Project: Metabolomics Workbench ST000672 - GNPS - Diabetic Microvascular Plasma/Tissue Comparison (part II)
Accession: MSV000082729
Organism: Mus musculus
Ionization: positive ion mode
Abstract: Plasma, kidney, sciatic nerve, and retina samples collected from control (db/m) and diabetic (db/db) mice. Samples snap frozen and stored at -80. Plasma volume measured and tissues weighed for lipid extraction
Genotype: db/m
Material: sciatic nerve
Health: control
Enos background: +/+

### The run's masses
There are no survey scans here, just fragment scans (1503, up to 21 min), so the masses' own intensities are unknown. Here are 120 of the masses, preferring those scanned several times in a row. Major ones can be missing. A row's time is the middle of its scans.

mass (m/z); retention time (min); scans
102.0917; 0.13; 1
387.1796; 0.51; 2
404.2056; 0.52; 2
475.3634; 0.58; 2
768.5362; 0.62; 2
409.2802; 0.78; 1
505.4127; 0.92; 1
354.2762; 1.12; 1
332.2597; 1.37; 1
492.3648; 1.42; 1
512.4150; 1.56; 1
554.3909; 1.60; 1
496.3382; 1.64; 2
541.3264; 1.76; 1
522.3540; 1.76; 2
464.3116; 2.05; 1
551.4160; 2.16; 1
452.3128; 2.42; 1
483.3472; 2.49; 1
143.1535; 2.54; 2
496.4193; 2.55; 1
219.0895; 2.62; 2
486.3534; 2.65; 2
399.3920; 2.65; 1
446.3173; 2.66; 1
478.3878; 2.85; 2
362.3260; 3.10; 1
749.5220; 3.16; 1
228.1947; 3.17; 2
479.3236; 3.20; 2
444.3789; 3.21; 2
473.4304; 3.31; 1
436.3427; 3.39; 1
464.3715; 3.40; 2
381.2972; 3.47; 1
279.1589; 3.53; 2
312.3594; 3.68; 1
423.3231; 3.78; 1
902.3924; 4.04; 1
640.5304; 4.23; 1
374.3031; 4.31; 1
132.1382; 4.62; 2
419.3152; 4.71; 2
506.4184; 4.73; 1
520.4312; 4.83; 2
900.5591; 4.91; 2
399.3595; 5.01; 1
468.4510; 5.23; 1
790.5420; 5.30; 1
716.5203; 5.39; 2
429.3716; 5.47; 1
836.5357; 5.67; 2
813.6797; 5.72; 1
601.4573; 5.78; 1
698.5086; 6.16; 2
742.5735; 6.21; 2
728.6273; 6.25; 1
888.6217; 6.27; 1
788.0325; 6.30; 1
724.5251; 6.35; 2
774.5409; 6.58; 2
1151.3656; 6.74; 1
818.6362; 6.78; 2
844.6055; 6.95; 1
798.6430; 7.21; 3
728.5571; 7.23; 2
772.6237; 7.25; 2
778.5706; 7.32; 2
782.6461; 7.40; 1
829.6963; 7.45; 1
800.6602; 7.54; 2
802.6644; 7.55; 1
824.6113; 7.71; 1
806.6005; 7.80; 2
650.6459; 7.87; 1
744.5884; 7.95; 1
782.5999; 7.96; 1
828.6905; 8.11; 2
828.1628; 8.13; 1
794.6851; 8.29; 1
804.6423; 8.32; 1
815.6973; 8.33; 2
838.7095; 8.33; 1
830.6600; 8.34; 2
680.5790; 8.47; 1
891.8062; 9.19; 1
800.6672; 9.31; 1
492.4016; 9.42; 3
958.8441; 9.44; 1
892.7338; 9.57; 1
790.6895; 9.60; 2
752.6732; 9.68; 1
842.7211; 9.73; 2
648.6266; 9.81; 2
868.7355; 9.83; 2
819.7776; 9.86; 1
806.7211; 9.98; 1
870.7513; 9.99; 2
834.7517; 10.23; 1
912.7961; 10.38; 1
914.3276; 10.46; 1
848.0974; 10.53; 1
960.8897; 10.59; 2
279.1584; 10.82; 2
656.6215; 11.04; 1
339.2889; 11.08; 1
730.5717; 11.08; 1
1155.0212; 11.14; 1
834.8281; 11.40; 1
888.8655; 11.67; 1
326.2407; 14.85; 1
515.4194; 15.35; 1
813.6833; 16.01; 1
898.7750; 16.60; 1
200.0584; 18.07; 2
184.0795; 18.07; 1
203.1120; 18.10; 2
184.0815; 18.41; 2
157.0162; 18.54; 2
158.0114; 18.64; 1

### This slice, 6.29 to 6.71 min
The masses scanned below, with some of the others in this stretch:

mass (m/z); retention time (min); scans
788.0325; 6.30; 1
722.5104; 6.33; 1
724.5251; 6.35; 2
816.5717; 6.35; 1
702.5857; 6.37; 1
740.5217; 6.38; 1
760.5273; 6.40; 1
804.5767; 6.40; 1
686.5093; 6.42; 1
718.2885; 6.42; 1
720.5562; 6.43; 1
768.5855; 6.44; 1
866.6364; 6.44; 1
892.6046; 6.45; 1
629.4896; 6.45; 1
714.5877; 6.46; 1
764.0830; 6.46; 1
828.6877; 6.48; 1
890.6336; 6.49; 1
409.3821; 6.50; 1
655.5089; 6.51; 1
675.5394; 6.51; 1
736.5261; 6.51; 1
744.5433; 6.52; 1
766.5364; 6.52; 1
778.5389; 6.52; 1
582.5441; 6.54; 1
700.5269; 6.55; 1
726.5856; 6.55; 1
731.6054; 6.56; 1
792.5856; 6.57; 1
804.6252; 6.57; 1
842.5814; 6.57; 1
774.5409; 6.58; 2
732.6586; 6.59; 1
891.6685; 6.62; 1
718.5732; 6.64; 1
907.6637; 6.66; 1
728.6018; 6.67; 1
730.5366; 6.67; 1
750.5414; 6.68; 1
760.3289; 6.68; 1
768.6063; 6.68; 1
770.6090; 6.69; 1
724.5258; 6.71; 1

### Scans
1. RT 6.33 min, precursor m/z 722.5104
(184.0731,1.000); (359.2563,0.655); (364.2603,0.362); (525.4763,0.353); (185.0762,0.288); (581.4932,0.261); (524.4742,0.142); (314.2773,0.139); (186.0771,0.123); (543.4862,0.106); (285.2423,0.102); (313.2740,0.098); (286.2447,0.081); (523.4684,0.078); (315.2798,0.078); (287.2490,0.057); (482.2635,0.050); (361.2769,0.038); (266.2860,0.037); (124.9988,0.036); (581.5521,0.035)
Formula only (level 4): ion C41H73NO7P+; adduct uncertain.
Peak formulas, by exact mass:
- 184.0731 = C5H15NO4P+
- 285.2423 = C17H33O3+
- 313.2740 = C19H37O3+
- 359.2563 = C23H35O3+
- 364.2603 = C18H39NO4P+
- 482.2635 = C25H41NO6P+
- 523.4684 = C33H63O4+
- 581.4932 = C39H65O3+

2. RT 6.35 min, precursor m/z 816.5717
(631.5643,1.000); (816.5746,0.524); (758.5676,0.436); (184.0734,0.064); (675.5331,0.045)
phosphatidylserine; PS 38:2; C44H82NO10P; [M+H]+.
Peak formulas, by exact mass:
- 631.5643 = C41H75O4+
- 675.5331 = C38H76O7P+
- 758.5676 = C42H81NO8P+ (C2H2O2 lost)
- 816.5746 = C44H83NO10P+ precursor

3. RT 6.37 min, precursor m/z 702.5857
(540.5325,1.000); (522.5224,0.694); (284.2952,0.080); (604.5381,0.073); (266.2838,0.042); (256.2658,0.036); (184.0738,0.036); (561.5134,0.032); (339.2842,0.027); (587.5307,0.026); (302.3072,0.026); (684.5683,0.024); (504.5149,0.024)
C40H79NO8, [M+H]+: HexCer 34:0;O2 or an isomer (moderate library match).
Peak formulas, by exact mass:
- 266.2838 = C18H36N+
- 284.2952 = C18H38NO+
- 504.5149 = C34H66NO+
- 522.5224 = C34H68NO2+
- 540.5325 = C34H70NO3+

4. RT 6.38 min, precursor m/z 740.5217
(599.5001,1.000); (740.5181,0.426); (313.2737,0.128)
Ion formula C41H75NO8P+; adduct and structure open. Likely class: Glycerophospholipids.
Peak formulas, by exact mass:
- 313.2737 = C19H37O3+
- 599.5001 = C39H67O4+
- 740.5181 = C41H75NO8P+ precursor

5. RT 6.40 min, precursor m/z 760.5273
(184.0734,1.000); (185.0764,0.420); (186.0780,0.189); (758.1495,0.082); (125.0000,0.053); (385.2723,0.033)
ether phosphatidylcholine; PC O-36:8; C44H74NO7P; [M+H]+.
Peak formulas, by exact mass:
- 125.0000 = C2H6O4P+
- 184.0734 = C5H15NO4P+

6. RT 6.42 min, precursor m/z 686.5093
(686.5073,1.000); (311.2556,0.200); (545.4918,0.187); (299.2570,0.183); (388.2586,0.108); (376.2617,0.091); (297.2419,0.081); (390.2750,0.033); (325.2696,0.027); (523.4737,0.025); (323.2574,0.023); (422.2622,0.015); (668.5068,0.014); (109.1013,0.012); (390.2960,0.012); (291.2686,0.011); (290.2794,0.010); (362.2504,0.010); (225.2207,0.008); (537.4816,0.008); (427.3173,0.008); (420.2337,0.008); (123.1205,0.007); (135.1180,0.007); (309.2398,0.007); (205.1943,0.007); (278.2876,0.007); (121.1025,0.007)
Ion formula C38H73NO7P+; adduct and structure open. Likely class: Glycerophospholipids.
Peak formulas, by exact mass:
- 109.1013 = C8H13+
- 225.2207 = C15H29O+
- 291.2686 = C20H35O+
- 297.2419 = C18H33O3+
- 299.2570 = C18H35O3+
- 323.2574 = C20H35O3+
- 388.2586 = C20H39NO4P+
- 390.2750 = C20H41NO4P+
- 427.3173 = C21H48O6P+
- 523.4737 = C33H63O4+
- 545.4918 = C36H65O3+
- 686.5073 = C38H73NO7P+ precursor

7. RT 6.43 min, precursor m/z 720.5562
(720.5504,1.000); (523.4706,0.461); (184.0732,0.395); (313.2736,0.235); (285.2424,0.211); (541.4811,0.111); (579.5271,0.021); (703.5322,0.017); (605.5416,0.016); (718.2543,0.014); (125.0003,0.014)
[M+NH4]+ of MGDG 14:0_16:0, C39H74O10 (rule-based lipid annotation).
Peak formulas, by exact mass:
- 285.2424 = C17H33O3+
- 313.2736 = C19H37O3+
- 523.4706 = C33H63O4+
- 541.4811 = C33H65O5+

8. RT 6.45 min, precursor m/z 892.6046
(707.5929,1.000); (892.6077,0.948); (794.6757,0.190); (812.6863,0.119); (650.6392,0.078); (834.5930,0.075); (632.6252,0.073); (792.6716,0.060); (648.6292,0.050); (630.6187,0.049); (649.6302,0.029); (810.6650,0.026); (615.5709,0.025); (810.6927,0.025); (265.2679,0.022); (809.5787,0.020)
[M+H]+ of PS 44:6, C50H86NO10P (rule-based lipid annotation).
Peak formulas, by exact mass:
- 630.6187 = C42H80NO2+
- 648.6292 = C42H82NO3+
- 892.6077 = C50H87NO10P+ precursor

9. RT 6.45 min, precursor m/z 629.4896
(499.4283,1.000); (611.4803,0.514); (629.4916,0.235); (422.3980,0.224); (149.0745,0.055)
Likely formula C35H68N2O5S ([M+H]+, ion C35H69N2O5S+).
Ranked candidates for C35H68N2O5S [M+H]+:
- CCCCCCCCCCCCCCCCCCCCCCCC(=O)SCCNC(=O)CCNC(=O)C(O)C(C)(C)CO (in silico) (0.11)
- something else (0.89)
Peak formulas, by exact mass:
- 149.0745 = C5H13N2OS+
- 422.3980 = C27H52NO2+
- 611.4803 = C35H67N2O4S+ (H2O lost)
- 629.4916 = C35H69N2O5S+ precursor

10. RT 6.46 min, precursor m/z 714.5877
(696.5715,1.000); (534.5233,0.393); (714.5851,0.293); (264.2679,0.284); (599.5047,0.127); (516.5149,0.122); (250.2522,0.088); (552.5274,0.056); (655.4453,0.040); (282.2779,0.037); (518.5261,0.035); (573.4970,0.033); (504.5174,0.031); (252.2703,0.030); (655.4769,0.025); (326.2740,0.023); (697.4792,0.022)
Ion formula C41H80NO8+; adduct and structure open.

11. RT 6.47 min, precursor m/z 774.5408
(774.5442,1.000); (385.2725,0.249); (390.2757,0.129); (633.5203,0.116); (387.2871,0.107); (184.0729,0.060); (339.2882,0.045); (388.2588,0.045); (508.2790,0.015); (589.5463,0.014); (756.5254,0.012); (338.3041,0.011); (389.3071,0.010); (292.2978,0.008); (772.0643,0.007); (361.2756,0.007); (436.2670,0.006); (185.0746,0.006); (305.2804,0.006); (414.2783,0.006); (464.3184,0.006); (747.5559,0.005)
Ion formula C45H77NO7P+; adduct and structure open. Likely class: Glycerophospholipids.
Peak formulas, by exact mass:
- 184.0729 = C5H15NO4P+
- 338.3041 = C21H40NO2+
- 339.2882 = C21H39O3+
- 387.2871 = C25H39O3+
- 388.2588 = C20H39NO4P+
- 390.2757 = C20H41NO4P+
- 508.2790 = C27H43NO6P+
- 774.5442 = C45H77NO7P+ precursor

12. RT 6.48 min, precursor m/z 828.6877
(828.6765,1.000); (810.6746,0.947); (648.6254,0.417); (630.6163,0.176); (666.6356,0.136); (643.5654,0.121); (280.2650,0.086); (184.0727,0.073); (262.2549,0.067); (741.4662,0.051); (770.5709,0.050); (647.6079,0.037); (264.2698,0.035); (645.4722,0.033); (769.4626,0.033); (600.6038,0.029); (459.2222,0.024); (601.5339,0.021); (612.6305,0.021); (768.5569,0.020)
Neutral losses: C6H10O5 to 666.6356, C6H12O6 to 648.6254.

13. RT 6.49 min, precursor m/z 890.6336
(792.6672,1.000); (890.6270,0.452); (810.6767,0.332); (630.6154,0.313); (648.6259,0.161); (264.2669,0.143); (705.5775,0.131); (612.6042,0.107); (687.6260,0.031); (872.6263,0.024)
Tentatively the lipid SHexCer 42:2;O2 (C48H91NO11S, [M+H]+).
Peak formulas, by exact mass:
- 264.2669 = C18H34N+
- 630.6154 = C42H80NO2+
- 648.6259 = C42H82NO3+
- 705.5775 = C47H77O4+
- 792.6672 = C48H90NO7+ (H2O4S lost)
- 810.6767 = C48H92NO8+ (SO3 lost)

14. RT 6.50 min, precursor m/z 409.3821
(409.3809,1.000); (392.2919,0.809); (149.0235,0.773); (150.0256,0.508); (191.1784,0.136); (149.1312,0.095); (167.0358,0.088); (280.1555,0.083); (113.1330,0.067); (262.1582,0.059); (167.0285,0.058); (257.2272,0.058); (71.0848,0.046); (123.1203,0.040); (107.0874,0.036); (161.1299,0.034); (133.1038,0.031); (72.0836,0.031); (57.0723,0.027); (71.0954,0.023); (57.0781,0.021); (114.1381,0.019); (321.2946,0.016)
Small ions: 113.1330 C8H17+, 71.0848 C5H11+.

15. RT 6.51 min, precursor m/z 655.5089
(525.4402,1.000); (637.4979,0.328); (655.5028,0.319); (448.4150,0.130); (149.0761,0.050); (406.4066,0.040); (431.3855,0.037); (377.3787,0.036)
Best ion formula, uncertain: C37H71N2O5S+.
Peak formulas, by exact mass:
- 448.4150 = C29H54NO2+
- 525.4402 = C34H57N2O2+
- 637.4979 = C37H69N2O4S+ (H2O lost)
- 655.5028 = C37H71N2O5S+ precursor

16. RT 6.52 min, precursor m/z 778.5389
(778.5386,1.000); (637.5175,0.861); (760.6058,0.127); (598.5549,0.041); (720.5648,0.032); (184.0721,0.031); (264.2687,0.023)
Lipid: PE 39:6 (C44H76NO8P, [M+H]+).
Peak formulas, by exact mass:
- 598.5549 = C40H72NO2+
- 778.5386 = C44H77NO8P+ precursor

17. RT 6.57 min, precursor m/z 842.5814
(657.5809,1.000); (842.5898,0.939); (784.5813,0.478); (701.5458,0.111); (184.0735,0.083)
Lipid PS 40:3 (C46H84NO10P, [M+H]+); chains and positions are not fixed.
Peak formulas, by exact mass:
- 184.0735 = C5H15NO4P+
- 657.5809 = C43H77O4+
- 701.5458 = C40H78O7P+
- 784.5813 = C44H83NO8P+ (C2H2O2 lost)
- 842.5898 = C46H85NO10P+ precursor

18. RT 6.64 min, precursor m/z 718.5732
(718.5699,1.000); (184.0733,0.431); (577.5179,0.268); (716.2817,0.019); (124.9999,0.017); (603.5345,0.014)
ether phosphatidylcholine; PC O-32:1; C40H80NO7P; [M+H]+.
Peak formulas, by exact mass:
- 184.0733 = C5H15NO4P+
- 577.5179 = C37H69O4+
- 718.5699 = C40H81NO7P+ precursor

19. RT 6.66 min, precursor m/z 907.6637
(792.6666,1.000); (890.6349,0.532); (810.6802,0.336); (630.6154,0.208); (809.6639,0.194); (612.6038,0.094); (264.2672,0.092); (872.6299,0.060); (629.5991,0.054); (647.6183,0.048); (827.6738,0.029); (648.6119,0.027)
Likely formula C48H91NO11S ([M+NH4]+, ion C48H95N2O11S+). Likely class: Sphingolipids.
Peak formulas, by exact mass:
- 264.2672 = C18H34N+
- 630.6154 = C42H80NO2+
- 647.6183 = C43H83OS+
- 810.6802 = C48H92NO8+ (H3NO3S lost)
- 872.6299 = C48H90NO10S+ (H2O + NH3 lost)
- 890.6349 = C48H92NO11S+ (NH3 lost)

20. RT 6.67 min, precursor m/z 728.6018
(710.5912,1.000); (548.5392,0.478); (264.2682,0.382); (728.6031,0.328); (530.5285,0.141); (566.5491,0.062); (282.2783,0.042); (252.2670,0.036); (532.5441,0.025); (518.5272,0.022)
Fragments are those of a hexosylceramide. Mass fits HexCer 18:1;O2/18:0, C42H81NO8, as [M+H]+.
Peak formulas, by exact mass:
- 264.2682 = C18H34N+
- 282.2783 = C18H36NO+
- 530.5285 = C36H68NO+
- 548.5392 = C36H70NO2+
- 566.5491 = C36H72NO3+
- 710.5912 = C42H80NO7+ (H2O lost)
- 728.6031 = C42H82NO8+ precursor

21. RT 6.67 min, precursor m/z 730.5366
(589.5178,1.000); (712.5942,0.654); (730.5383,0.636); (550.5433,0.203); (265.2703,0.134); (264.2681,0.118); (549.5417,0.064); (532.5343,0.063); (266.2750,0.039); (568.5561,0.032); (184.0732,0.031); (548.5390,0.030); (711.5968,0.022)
Lipid: PE 35:2 (C40H76NO8P, [M+H]+).
Peak formulas, by exact mass:
- 264.2681 = C18H34N+
- 589.5178 = C38H69O4+
- 730.5383 = C40H77NO8P+ precursor

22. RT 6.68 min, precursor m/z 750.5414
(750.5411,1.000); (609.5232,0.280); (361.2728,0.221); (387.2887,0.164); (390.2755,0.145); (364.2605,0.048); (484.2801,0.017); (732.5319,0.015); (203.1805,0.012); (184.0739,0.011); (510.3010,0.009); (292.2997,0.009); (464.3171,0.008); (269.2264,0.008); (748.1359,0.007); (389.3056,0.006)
Likely formula C43H76NO7P ([M+H]+, ion C43H77NO7P+). Likely class: Glycerophospholipids.
Peak formulas, by exact mass:
- 203.1805 = C15H23+
- 361.2728 = C23H37O3+
- 364.2605 = C18H39NO4P+
- 387.2887 = C25H39O3+
- 390.2755 = C20H41NO4P+
- 484.2801 = C25H43NO6P+
- 609.5232 = C41H69O3+
- 732.5319 = C43H75NO6P+ (H2O lost)
- 750.5411 = C43H77NO7P+ precursor

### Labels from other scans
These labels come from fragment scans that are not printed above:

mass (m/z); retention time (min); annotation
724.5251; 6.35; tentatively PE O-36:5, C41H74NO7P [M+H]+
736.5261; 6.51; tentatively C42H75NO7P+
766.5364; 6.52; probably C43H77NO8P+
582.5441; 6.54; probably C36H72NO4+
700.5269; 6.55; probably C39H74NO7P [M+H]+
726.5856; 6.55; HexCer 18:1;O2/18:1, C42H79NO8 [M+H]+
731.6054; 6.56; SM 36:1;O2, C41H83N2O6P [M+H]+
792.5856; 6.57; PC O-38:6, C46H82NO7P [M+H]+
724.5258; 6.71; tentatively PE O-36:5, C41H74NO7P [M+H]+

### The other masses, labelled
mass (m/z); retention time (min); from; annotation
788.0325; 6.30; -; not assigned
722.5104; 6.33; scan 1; C41H73NO7P+
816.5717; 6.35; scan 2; PS 38:2, C44H82NO10P [M+H]+
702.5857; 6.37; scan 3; tentatively HexCer 34:0;O2 or an isomer, C40H79NO8 [M+H]+
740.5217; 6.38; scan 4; C41H75NO8P+
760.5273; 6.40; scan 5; PC O-36:8, C44H74NO7P [M+H]+
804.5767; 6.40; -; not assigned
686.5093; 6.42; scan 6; C38H73NO7P+
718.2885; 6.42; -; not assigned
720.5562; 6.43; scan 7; MGDG 14:0_16:0, C39H74O10 [M+NH4]+
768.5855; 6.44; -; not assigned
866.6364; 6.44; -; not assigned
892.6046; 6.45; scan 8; PS 44:6, C50H86NO10P [M+H]+
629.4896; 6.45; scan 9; probably C35H68N2O5S [M+H]+
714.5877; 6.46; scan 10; probably C41H80NO8+
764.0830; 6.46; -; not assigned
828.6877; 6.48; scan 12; not assigned
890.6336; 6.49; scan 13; tentatively SHexCer 42:2;O2, C48H91NO11S [M+H]+
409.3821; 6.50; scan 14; not assigned
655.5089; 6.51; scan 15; tentatively C37H71N2O5S+
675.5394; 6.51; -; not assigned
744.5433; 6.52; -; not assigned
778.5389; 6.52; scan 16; PE 39:6, C44H76NO8P [M+H]+
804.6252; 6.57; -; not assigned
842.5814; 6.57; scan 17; PS 40:3, C46H84NO10P [M+H]+
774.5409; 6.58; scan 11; C45H77NO7P+
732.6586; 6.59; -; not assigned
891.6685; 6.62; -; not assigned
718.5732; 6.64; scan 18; PC O-32:1, C40H80NO7P [M+H]+
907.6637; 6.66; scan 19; probably C48H91NO11S [M+NH4]+
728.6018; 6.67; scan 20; HexCer 18:1;O2/18:0, C42H81NO8 [M+H]+
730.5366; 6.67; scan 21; PE 35:2, C40H76NO8P [M+H]+
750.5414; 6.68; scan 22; probably C43H76NO7P [M+H]+
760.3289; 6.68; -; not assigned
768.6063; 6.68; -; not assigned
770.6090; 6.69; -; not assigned